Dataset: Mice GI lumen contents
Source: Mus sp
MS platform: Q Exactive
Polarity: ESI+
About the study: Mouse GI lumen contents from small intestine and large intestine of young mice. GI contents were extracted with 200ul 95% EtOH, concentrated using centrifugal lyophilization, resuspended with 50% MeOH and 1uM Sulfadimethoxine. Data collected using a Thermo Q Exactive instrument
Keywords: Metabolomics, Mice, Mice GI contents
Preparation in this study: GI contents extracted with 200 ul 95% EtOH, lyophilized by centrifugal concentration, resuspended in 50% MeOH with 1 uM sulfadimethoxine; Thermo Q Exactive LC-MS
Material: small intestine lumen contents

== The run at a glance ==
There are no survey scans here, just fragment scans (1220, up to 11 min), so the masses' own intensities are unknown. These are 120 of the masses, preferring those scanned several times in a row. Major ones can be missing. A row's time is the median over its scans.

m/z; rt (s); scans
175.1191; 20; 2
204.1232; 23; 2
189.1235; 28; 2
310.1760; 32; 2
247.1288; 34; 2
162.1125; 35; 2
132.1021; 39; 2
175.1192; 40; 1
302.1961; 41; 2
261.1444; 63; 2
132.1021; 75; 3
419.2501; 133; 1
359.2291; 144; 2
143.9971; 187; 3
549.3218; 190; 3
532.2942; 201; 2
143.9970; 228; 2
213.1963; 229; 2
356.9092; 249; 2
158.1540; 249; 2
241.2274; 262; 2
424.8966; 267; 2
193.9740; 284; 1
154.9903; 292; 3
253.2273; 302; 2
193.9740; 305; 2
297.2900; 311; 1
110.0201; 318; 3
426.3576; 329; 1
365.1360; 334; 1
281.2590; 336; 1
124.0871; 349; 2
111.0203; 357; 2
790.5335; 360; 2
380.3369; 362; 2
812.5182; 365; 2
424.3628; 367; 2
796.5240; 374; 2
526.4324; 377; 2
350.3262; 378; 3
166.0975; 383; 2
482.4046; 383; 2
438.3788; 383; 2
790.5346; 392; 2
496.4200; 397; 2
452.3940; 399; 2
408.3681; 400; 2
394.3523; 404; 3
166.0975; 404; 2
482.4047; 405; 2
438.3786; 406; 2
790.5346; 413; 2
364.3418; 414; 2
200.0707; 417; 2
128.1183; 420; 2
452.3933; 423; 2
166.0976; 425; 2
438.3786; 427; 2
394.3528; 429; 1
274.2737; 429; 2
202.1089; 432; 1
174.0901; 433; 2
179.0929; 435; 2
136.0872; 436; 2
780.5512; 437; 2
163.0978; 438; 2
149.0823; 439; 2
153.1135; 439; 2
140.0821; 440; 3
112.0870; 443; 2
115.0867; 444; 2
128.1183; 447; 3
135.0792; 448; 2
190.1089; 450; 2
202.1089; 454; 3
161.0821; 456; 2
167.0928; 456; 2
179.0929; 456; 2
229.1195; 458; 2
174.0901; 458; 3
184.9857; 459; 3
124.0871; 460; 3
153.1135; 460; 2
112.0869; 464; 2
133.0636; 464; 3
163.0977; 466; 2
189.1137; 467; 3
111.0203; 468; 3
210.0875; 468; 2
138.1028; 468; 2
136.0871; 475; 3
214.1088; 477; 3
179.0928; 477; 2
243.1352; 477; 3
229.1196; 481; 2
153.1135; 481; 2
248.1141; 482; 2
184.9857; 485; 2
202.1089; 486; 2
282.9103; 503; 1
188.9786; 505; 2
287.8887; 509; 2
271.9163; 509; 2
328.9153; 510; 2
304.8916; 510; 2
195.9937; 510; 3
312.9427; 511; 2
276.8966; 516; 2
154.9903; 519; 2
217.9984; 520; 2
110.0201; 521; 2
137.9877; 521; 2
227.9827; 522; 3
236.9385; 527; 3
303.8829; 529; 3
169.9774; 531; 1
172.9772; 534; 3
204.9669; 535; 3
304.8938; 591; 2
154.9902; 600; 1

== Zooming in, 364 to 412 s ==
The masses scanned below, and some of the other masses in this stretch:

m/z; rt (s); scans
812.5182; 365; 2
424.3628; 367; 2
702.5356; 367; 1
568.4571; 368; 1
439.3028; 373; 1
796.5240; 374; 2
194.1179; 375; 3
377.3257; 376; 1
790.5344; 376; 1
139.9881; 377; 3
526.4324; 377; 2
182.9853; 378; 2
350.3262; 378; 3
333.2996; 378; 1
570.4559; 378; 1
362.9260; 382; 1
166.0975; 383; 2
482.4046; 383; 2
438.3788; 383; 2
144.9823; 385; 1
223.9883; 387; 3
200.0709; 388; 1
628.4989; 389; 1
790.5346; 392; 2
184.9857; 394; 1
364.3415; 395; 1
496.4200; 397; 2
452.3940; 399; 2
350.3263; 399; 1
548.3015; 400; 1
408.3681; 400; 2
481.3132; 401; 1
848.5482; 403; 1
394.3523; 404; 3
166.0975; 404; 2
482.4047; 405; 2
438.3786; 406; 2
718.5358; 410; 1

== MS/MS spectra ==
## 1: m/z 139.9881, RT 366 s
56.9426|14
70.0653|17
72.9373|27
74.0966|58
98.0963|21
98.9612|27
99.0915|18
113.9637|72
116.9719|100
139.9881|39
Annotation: Reads as inorganic or metal-containing ion.

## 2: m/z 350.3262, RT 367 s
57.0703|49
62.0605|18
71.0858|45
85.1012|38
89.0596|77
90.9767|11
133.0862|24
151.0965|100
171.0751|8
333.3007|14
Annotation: Tentatively 2-[2-(2-tridecoxyethoxy)ethoxy]ethanol, CCCCCCCCCCCCCOCCOCCOCCO or a related isomer (C19H40O4, [M+NH4]+).
Peaks: 57.0703 = C4H9+; 71.0858 = C5H11+; 85.1012 = C6H13+; 151.0965 = C6H15O4+ (loss of C13H29N); 333.3007 = C19H41O4+ (loss of NH3)

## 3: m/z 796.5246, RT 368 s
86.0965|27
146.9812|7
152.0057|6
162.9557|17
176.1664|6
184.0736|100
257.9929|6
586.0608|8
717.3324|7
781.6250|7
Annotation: Tentative composition C45H76NNaO7P+. Class: Glycerophospholipids. This ion alone may not settle the call.
Peaks: 86.0965 = C5H12N+; 146.9812 = C2H5NaO4P+; 257.9929 = C10H6NNaO4P+

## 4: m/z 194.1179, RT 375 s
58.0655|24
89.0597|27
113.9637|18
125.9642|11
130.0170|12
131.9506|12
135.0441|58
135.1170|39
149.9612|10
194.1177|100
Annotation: Tentative composition C11H16NO2+.
Peaks: 58.0655 = C3H8N+ (loss of C8H8O2); 135.0441 = C8H7O2+ (loss of C3H9N); 135.1170 = C10H15+ (loss of CHNO2); 194.1177 = precursor

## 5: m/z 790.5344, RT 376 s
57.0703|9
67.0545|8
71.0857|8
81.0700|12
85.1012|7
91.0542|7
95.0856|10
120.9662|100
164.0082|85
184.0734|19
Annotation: Tentative composition C43H78NNaO8P+. Class: Glycerophospholipids.
Peaks: 57.0703 = C4H9+; 67.0545 = C5H7+; 71.0857 = C5H11+; 81.0700 = C6H9+; 85.1012 = C6H13+; 91.0542 = C7H7+; 95.0856 = C7H11+; 164.0082 = C2H8NNaO4P+

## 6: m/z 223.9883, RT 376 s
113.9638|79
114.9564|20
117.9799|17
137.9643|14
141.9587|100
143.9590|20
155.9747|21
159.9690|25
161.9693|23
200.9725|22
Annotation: Reads as inorganic or metal-containing ion.

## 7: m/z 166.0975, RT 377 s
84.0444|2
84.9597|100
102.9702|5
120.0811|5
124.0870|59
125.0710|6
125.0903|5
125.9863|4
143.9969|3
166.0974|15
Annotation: Likely formula C8H11N3O ([M+H]+, ion C8H12N3O+). Much of the strong signal is not assigned to this ion.

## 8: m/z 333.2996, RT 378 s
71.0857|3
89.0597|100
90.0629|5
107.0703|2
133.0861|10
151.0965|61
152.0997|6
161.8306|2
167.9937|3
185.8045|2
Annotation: Appears at about the same time as scan 2, and together they fit one molecule, C19H40O4, as [M+NH4]+ there and [M+H]+ here. Tentatively 2-[2-(2-tridecoxyethoxy)ethoxy]ethanol, CCCCCCCCCCCCCOCCOCCOCCO or a related isomer (C19H40O4, [M+H]+). Class: Organooxygen compounds.
Peaks: 151.0965 = C6H15O4+ (loss of C13H26)

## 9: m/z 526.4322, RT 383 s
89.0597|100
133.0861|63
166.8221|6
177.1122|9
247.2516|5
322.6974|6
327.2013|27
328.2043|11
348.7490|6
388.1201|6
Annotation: Likely formula C27H56O8 ([M+NH4]+, ion C27H60NO8+). Class: Organooxygen compounds.
Possible structures for C27H56O8 [M+NH4]+ (probability): 0.18 CCCCCCCCCCCCCOCCOCCOCCOCCOCCOCCOCCO; 0.06 CCCCCCCCCCCC(C)OCCOCCOCCOCCOCCOCCOCCO (in silico); 0.76 not listed
Peaks: 327.2013 = C14H31O8+ (loss of C13H29N)

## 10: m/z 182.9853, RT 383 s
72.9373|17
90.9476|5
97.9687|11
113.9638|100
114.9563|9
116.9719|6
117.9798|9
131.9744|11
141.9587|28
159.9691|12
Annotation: Reads as inorganic or metal-containing ion.

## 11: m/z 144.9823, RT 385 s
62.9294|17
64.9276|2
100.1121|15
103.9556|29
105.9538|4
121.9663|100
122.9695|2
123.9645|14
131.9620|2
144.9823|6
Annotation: Reads as inorganic or metal-containing ion.

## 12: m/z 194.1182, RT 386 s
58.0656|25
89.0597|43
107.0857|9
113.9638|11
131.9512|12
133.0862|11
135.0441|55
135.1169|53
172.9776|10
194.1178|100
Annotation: Tentative composition C11H16NO2+.
Peaks: 58.0656 = C3H8N+ (loss of C8H8O2); 107.0857 = C8H11+ (loss of C3H5NO2); 135.0441 = C8H7O2+ (loss of C3H9N); 135.1169 = C10H15+ (loss of CHNO2); 194.1178 = precursor

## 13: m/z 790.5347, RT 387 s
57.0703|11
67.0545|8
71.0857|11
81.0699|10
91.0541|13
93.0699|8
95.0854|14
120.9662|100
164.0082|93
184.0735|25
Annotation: Tentative composition C43H78NNaO8P+. Class: Glycerophospholipids.
Peaks: 57.0703 = C4H9+; 67.0545 = C5H7+; 71.0857 = C5H11+; 81.0699 = C6H9+; 91.0541 = C7H7+; 93.0699 = C7H9+; 95.0854 = C7H11+; 164.0082 = C2H8NNaO4P+

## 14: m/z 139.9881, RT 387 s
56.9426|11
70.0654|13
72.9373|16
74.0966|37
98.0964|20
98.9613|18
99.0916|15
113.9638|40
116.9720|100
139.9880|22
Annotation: Reads as inorganic or metal-containing ion.

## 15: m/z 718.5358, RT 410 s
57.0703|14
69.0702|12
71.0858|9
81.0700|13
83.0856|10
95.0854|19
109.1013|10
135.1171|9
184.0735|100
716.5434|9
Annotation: PC 31:1, C39H76NO8P, [M+H]+; phosphatidylcholine by its class-specific fragments. Only the total of carbons and double bonds is known.
Peaks: 57.0703 = C4H9+; 69.0702 = C5H9+; 71.0858 = C5H11+; 81.0700 = C6H9+; 83.0856 = C6H11+; 95.0854 = C7H11+; 109.1013 = C8H13+; 135.1171 = C10H15+; 184.0735 = C5H15NO4P+

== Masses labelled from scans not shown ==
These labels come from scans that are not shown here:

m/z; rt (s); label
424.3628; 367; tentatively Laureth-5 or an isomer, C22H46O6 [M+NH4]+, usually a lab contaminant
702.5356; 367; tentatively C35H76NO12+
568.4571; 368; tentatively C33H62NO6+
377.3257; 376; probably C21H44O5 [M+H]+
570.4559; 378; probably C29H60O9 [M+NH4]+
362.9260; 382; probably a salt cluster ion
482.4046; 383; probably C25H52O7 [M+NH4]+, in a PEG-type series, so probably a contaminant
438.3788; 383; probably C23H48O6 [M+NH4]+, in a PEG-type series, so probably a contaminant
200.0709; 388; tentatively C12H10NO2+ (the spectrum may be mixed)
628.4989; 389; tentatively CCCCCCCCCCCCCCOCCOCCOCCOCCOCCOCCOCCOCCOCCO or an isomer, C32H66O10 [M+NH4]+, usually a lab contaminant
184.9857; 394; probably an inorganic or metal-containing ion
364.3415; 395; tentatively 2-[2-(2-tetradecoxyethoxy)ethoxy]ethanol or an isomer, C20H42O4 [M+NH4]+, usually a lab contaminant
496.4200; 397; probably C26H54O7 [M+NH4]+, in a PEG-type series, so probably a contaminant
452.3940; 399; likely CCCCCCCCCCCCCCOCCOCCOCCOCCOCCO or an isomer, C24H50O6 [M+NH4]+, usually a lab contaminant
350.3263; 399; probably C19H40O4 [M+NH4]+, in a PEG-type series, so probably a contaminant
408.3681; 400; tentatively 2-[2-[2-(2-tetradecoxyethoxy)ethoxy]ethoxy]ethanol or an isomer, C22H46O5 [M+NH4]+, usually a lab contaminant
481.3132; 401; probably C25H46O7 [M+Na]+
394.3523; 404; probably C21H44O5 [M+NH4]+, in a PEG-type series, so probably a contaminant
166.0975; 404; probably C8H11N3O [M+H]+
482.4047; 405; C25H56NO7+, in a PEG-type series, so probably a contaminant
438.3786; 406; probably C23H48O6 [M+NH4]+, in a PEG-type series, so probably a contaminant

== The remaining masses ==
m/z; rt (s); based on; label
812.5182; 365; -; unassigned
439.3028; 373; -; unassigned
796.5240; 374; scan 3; tentatively C45H76NNaO7P+
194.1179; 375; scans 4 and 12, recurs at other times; tentatively C11H16NO2+ (perhaps background, or a peak's tail)
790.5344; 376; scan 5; tentatively C43H78NNaO8P+
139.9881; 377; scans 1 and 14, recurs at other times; probably an inorganic or metal-containing ion (perhaps background, or a peak's tail)
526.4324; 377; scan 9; probably C27H56O8 [M+NH4]+, in a PEG-type series, so probably a contaminant
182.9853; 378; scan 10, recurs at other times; probably an inorganic or metal-containing ion (perhaps background, or a peak's tail)
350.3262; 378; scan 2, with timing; probably [M+NH4]+ of the molecule that gives 333.2996 (tentatively 2-[2-(2-tridecoxyethoxy)ethoxy]ethanol or an isomer), usually a lab contaminant
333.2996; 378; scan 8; tentatively 2-[2-(2-tridecoxyethoxy)ethoxy]ethanol or an isomer, C19H40O4 [M+H]+, usually a lab contaminant
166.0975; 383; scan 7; probably C8H11N3O [M+H]+ (the spectrum may be mixed)
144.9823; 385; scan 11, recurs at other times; probably an inorganic or metal-containing ion (perhaps background, or a peak's tail)
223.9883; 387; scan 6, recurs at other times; probably an inorganic or metal-containing ion (perhaps background, or a peak's tail)
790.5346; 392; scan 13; tentatively C43H78NNaO8P+
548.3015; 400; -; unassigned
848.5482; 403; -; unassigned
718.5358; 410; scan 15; PC 31:1, C39H76NO8P [M+H]+

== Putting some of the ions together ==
- At 378 s, 2 masses probably come from one molecule, tentatively 2-[2-(2-tridecoxyethoxy)ethoxy]ethanol or an isomer (C19H40O4), usually a lab contaminant: 333.2996 [M+H]+ and 350.3262 [M+NH4]+.